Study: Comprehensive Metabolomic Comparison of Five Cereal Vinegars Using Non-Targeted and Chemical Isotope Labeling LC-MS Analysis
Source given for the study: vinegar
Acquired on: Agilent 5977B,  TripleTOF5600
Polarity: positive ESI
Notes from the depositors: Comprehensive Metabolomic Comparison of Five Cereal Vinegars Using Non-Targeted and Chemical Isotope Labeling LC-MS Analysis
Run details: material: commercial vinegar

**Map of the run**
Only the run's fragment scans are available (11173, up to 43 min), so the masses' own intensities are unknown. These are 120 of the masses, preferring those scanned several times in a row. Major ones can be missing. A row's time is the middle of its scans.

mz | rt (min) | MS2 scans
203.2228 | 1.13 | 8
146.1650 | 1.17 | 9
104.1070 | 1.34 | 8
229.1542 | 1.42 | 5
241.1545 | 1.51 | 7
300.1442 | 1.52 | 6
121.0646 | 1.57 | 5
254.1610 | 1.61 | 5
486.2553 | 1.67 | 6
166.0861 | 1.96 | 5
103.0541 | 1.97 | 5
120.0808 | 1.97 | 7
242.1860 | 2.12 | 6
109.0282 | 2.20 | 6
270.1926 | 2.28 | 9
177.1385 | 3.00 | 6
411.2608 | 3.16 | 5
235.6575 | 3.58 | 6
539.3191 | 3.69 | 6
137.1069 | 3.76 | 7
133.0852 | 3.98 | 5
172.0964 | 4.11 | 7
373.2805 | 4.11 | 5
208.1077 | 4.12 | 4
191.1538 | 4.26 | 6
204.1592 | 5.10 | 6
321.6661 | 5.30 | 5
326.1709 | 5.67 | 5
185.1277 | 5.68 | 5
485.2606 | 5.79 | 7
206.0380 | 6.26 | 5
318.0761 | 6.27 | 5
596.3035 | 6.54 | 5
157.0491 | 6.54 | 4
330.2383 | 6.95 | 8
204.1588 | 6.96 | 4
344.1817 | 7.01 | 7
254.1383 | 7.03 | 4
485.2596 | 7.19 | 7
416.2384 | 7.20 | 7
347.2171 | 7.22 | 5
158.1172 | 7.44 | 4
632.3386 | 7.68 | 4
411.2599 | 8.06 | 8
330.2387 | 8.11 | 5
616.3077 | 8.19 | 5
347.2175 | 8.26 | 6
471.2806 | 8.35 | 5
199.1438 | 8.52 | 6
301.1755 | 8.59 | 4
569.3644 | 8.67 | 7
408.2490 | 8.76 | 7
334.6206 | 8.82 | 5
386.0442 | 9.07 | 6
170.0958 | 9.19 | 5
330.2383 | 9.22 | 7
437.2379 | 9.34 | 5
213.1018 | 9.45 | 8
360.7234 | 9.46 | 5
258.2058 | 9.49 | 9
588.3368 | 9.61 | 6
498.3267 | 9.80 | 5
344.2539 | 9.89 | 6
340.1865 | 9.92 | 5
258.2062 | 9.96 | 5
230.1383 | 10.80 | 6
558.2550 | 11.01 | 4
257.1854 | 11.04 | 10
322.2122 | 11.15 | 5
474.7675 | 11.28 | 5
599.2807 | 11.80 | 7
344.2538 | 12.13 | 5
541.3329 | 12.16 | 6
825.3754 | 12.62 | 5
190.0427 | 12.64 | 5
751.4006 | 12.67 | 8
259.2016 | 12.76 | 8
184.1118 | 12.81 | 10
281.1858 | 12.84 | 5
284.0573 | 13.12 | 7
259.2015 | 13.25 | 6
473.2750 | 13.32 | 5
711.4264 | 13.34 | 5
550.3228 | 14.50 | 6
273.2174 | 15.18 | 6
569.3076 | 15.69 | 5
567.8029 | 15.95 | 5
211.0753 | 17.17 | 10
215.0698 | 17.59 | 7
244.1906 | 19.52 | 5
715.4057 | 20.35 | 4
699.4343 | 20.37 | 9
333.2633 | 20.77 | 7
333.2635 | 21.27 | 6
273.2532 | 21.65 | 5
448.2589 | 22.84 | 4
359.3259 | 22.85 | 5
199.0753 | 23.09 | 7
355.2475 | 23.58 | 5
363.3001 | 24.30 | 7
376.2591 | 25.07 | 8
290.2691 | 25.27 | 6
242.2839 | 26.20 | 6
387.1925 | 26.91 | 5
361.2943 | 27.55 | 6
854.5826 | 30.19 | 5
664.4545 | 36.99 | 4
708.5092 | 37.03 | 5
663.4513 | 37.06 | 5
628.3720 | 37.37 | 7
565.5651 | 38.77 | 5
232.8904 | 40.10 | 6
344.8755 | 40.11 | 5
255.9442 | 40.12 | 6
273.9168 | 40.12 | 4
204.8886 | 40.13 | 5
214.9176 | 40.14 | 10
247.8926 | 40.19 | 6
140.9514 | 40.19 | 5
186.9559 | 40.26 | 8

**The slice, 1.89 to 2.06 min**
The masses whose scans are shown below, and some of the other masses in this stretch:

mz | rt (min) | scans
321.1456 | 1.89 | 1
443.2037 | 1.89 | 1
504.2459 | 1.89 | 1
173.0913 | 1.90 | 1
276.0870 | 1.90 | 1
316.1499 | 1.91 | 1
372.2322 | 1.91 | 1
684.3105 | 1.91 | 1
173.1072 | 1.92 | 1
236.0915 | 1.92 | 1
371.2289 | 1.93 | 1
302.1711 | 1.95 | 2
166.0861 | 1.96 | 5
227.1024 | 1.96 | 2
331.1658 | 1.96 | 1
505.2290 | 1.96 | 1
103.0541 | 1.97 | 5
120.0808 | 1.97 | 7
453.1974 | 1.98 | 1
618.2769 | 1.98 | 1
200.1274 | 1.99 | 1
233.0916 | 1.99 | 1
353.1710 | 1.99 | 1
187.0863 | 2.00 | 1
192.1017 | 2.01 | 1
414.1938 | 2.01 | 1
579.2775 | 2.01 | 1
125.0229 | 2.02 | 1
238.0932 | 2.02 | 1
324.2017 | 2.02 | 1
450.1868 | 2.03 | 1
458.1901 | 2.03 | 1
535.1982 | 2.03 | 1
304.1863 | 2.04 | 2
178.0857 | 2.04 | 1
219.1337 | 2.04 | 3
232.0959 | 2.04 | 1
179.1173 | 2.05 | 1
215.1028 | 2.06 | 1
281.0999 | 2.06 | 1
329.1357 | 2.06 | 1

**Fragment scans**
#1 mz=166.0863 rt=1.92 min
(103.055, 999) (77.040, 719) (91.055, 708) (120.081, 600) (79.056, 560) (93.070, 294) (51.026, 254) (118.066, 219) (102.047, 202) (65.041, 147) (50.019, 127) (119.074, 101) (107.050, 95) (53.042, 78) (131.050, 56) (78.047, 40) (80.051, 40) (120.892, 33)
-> [M+H]+ of C9H11NO2; best candidate, uncertain: Phenylalanine, NC(Cc1ccccc1)C(=O)O.
Possible structures for C9H11NO2 [M+H]+ (probability):
- Phenylalanine, NC(Cc1ccccc1)C(=O)O (0.54)
- not listed (0.46)
Annotated peaks:
- m/z 91.055 C7H7+ (loss of C2H5NO2)
- m/z 93.070 C7H9+ (loss of C2H3NO2)
- m/z 102.047 C8H6+•
- m/z 103.055 C8H7+ (loss of CH5NO2)
- m/z 107.050 C7H7O+ (loss of C2H5NO)
- m/z 118.066 C8H8N+ (loss of CH4O2)
- m/z 119.074 C8H9N+•
- m/z 120.081 C8H10N+ (loss of CH2O2)
- m/z 131.050 C9H7O+ (loss of H2O + NH3)

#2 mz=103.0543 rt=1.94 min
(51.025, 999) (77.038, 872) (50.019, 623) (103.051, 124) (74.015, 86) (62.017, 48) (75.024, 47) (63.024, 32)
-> Ion formula C8H7+; adduct and structure open. Possibly formed in the source. Much of the strong signal is not assigned to this ion.

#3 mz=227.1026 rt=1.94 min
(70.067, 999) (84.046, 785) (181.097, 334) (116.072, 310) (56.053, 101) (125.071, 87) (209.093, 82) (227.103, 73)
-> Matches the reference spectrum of PyroGlu-Pro. Formula C10H14N2O4, ion [M+H]+, structure O=C1CCC(C(=O)N2CCCC2C(=O)O)N1. Isomers are not excluded. Class: Carboxylic acids and derivatives.
Annotated peaks:
- m/z 84.046 C4H6NO+ (*C1CCC(=O)N1)
- m/z 116.072 C5H10NO2+ (loss of C5H5NO2)
- m/z 125.071 C6H9N2O+ (loss of C4H6O3)
- m/z 181.097 C9H13N2O2+ (loss of CH2O2)
- m/z 209.093 C10H13N2O3+ (loss of H2O)
- m/z 227.103 precursor

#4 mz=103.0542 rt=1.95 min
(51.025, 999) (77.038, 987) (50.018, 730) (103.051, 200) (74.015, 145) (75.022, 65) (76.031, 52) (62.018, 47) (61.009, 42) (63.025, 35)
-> Ion formula C8H7+; adduct and structure open. Possibly formed in the source. Much of the strong signal is not assigned to this ion.

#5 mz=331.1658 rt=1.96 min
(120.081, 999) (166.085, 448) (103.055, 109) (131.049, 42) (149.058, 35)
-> Appears at about the same time as scan 1, and the two masses fit one molecule, C9H11NO2, as [M+H]+ there and [2M+H]+ here. So this ion is probably C18H23N2O4+.
Annotated peaks:
- m/z 103.055 C8H7+
- m/z 120.081 C8H10N+
- m/z 131.049 C9H7O+
- m/z 166.085 C9H12NO2+ (loss of C9H11NO2)

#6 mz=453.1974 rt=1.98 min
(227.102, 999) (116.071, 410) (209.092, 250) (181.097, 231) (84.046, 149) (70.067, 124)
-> Comes out with scan 3, and together they fit one molecule, C10H14N2O4, as [M+H]+ there and [2M+H]+ here. The ion is then C20H29N4O8+.
Annotated peaks:
- m/z 84.046 C4H6NO+
- m/z 116.071 C5H10NO2+
- m/z 181.097 C9H13N2O2+
- m/z 209.092 C10H13N2O3+
- m/z 227.102 C10H15N2O4+

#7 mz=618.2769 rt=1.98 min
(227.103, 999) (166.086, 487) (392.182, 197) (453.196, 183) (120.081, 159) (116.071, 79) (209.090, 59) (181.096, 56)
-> Ion C29H40N5O10+, likely [M+H]+ of C29H39N5O10; structure open. Class: Polypeptides.
Possible structures for C29H39N5O10 [M+H]+ (probability):
- NC(CCC(=O)O)C(=O)N1CCCC1C(=O)N1CCCC1C(=O)NC(CCC(=O)O)C(=O)NC(Cc1ccccc1)C(=O)O (in silico) (0.17)
- not listed (0.83)
Annotated peaks:
- m/z 116.071 C5H10NO2+
- m/z 120.081 C8H10N+
- m/z 166.086 C9H12NO2+
- m/z 227.103 C10H15N2O4+
- m/z 392.182 C19H26N3O6+

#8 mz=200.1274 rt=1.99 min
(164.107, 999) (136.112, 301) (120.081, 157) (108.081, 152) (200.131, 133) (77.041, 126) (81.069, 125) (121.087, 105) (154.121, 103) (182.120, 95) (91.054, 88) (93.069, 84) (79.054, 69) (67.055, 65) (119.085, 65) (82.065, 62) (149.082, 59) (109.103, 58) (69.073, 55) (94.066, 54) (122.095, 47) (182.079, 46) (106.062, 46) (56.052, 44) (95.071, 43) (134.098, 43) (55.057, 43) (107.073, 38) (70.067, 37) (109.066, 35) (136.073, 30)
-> Ion formula C10H18NO3+; adduct and structure open.
Annotated peaks:
- m/z 67.055 C5H7+ (loss of C5H11NO3)
- m/z 79.054 C6H7+ (loss of C4H11NO3)
- m/z 81.069 C6H9+ (loss of C4H9NO3)
- m/z 82.065 C5H8N+ (loss of C5H10O3)
- m/z 91.054 C7H7+
- m/z 93.069 C7H9+ (loss of C3H9NO3)
- m/z 94.066 C6H8N+ (loss of C4H10O3)
- m/z 108.081 C7H10N+ (loss of C3H8O3)
- m/z 109.103 C8H13+ (loss of C2H5NO3)
- m/z 119.085 C9H11+
- m/z 120.081 C8H10N+
- m/z 121.087 C5H13O3+ (loss of C5H5N)
- m/z 136.112 C9H14N+ (loss of CH2O2 + H2O)
- m/z 164.107 C10H14NO+ (loss of 2 H2O)
- m/z 200.131 precursor

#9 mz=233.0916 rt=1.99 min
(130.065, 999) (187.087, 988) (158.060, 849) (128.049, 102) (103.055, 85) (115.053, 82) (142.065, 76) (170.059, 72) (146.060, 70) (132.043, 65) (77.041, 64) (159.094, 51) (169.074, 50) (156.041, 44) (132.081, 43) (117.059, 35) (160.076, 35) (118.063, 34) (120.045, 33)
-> Ion C12H13N2O3+, likely [M+H]+ of C12H12N2O3; structure open.
Possible structures for C12H12N2O3 [M+H]+ (probability):
- 2-oxospiro[1H-indole-3,4'-pyrrolidine]-2'-carboxylic acid, O=C(O)C1CC2(CN1)C(=O)Nc1ccccc12 (0.46)
- O=C(O)C1CCC2Nc3ccccc3C(=O)N21 (0.23)
- not listed (0.31)
Annotated peaks:
- m/z 103.055 C8H7+ (loss of C4H6N2O3)
- m/z 115.053 C9H7+ (loss of C3H6N2O3)
- m/z 128.049 C9H6N+ (loss of C3H7NO3)
- m/z 130.065 C9H8N+ (loss of C3H5NO3)
- m/z 132.081 C9H10N+ (loss of C3H3NO3)
- m/z 142.065 C10H8N+ (loss of C2H5NO3)
- m/z 146.060 C9H8NO+ (loss of C3H5NO2)
- m/z 158.060 C10H8NO+ (loss of C2H5NO2)
- m/z 170.059 C11H8NO+ (loss of CH5NO2)
- m/z 187.087 C11H11N2O+ (loss of CH2O2)

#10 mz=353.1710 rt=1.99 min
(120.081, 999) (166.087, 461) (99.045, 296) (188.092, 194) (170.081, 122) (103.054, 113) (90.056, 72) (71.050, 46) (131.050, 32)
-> Ion C17H25N2O6+, likely [M+H]+ of C17H24N2O6; structure open. Class: Carboxylic acids and derivatives.
Annotated peaks:
- m/z 71.050 C4H7O+
- m/z 90.056 C3H8NO2+
- m/z 99.045 C5H7O2+
- m/z 103.054 C8H7+
- m/z 120.081 C8H10N+
- m/z 166.087 C9H12NO2+ (loss of C8H13NO4)
- m/z 170.081 C8H12NO3+ (loss of C9H13NO3)
- m/z 188.092 C8H14NO4+ (loss of C9H11NO2)

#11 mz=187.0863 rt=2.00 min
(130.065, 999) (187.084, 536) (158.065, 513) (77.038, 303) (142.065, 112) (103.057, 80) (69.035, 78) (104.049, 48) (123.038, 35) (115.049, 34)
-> Neutral losses: CH3NO to 142.065. Small ions: 142.065 C10H8N+, 130.065 C9H8N+.

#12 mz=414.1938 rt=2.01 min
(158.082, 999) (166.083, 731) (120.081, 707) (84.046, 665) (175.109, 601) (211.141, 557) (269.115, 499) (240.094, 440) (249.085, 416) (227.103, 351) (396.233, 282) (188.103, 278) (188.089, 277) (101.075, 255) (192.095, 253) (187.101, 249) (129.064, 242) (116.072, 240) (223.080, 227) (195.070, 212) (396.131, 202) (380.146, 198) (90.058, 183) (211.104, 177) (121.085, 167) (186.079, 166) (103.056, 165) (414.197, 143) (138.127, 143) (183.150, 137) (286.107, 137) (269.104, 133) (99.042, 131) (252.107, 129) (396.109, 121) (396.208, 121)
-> Small ions: 158.082 C7H12NO3+, 120.081 C8H10N+, 116.072 C5H10NO2+.

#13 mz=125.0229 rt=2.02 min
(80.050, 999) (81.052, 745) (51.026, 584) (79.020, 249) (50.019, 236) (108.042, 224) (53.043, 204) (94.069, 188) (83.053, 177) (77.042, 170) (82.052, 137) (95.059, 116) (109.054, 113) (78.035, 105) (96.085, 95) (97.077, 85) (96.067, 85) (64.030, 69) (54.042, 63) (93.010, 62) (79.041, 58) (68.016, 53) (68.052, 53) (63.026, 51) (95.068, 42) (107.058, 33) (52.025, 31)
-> Tentative composition C6H5O3+. Much of the strong signal is not assigned to this ion.

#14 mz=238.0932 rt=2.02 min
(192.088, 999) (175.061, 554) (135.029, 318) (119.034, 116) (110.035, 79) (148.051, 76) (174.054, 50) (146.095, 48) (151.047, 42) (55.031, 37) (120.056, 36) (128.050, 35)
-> Ion C9H12N5O3+, likely [M+H]+ of C9H11N5O3; structure open. Class: Imidazopyrimidines.
Possible structures for C9H11N5O3 [M+H]+ (probability):
- 2-[(6-oxo-1,7-dihydropurin-2-yl)amino]butanoic acid, CCC(Nc1nc2nc[nH]c2c(=O)[nH]1)C(=O)O (0.45)
- Sepiapterin, CC(O)C(=O)C1=Nc2c([nH]c(N)nc2=O)NC1 (0.10)
- CC1(O)Nc2nc3nc[nH]c3c(=O)n2C1(C)O (0.06)
- not listed (0.39)
Annotated peaks:
- m/z 110.035 C4H4N3O+ (loss of C5H8N2O2)
- m/z 135.029 C5H3N4O+ (loss of C4H9NO2)
- m/z 148.051 C7H6N3O+ (loss of C2H6N2O2)
- m/z 175.061 C8H7N4O+ (loss of CH5NO2)
- m/z 192.088 C8H10N5O+ (loss of CH2O2)

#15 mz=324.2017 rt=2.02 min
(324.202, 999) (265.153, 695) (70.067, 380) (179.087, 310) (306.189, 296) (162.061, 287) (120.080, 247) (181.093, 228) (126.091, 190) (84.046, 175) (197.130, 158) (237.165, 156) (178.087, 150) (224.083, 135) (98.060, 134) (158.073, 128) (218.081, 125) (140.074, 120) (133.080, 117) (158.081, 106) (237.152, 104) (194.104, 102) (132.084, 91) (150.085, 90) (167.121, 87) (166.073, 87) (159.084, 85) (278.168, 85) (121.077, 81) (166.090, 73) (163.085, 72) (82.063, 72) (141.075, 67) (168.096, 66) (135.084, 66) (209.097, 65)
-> Small ions: 120.080 C8H10N+.

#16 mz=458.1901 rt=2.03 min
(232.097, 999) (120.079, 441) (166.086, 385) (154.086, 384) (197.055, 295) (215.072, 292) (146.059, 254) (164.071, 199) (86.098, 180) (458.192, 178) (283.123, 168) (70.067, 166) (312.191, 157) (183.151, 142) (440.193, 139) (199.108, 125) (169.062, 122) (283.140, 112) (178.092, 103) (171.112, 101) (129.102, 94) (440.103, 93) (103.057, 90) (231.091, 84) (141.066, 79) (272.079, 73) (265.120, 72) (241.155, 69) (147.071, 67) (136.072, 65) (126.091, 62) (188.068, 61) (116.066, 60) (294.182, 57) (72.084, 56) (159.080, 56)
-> Ranked ion formulas (unconfirmed): C23H28N3O7+, score 0.19.

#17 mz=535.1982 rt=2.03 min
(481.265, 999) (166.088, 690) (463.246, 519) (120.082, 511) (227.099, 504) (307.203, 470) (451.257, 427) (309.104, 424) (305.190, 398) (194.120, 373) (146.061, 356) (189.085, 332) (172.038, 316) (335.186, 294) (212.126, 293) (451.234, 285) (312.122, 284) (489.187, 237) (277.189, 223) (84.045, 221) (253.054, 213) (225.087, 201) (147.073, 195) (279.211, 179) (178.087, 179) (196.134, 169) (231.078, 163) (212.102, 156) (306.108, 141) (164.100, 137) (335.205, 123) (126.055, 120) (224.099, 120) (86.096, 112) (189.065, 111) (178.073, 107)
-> Small ions: 120.082 C8H10N+, 86.096 C5H12N+, 84.045 C4H6NO+.

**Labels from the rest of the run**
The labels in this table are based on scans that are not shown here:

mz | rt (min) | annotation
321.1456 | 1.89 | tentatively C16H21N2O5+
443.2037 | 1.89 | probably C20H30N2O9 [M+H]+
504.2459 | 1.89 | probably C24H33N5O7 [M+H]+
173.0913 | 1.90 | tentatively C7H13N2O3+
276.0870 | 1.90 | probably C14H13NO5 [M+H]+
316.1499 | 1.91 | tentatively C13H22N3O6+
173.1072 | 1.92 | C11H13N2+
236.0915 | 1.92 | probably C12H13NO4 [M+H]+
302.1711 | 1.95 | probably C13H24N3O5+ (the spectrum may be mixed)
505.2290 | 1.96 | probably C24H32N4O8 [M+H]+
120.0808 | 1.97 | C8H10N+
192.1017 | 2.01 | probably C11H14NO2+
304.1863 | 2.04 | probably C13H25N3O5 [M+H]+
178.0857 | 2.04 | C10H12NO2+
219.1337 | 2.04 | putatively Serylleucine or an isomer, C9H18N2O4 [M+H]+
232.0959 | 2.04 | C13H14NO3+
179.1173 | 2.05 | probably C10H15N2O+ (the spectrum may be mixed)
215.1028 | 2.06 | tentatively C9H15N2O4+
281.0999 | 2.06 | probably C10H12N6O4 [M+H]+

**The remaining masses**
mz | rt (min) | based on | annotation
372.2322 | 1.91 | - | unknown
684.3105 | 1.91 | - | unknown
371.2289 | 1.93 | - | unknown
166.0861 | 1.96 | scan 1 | tentatively Phenylalanine, C9H11NO2 [M+H]+
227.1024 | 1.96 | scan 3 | putatively PyroGlu-Pro, C10H14N2O4 [M+H]+
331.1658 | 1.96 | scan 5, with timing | probably [2M+H]+ of the molecule that gives 166.0861 (tentatively Phenylalanine)
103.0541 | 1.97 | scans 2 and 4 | probably C8H7+ (the spectrum may be mixed)
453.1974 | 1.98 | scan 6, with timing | probably [2M+H]+ of the molecule that gives 227.1024 (putatively PyroGlu-Pro)
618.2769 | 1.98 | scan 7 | probably C29H39N5O10 [M+H]+
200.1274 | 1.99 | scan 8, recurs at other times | C10H18NO3+ (perhaps background, or a peak's tail)
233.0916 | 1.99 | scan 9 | probably C12H12N2O3 [M+H]+
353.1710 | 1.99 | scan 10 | probably C17H24N2O6 [M+H]+
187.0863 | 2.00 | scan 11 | unknown
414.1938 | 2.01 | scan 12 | unknown
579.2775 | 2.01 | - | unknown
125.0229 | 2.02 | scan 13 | tentatively C6H5O3+ (the spectrum may be mixed)
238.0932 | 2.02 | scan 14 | probably C9H11N5O3 [M+H]+
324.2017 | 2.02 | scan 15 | unknown
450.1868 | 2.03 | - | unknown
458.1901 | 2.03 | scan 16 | unknown
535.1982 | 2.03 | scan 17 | unknown
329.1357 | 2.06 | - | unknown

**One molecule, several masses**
- At 1.96 min, 2 masses probably come from one molecule, tentatively Phenylalanine (C9H11NO2): 166.0861 [M+H]+ and 331.1658 [2M+H]+.
- At 1.96 min, 2 masses probably come from one molecule, putatively PyroGlu-Pro (C10H14N2O4): 227.1024 [M+H]+ and 453.1974 [2M+H]+.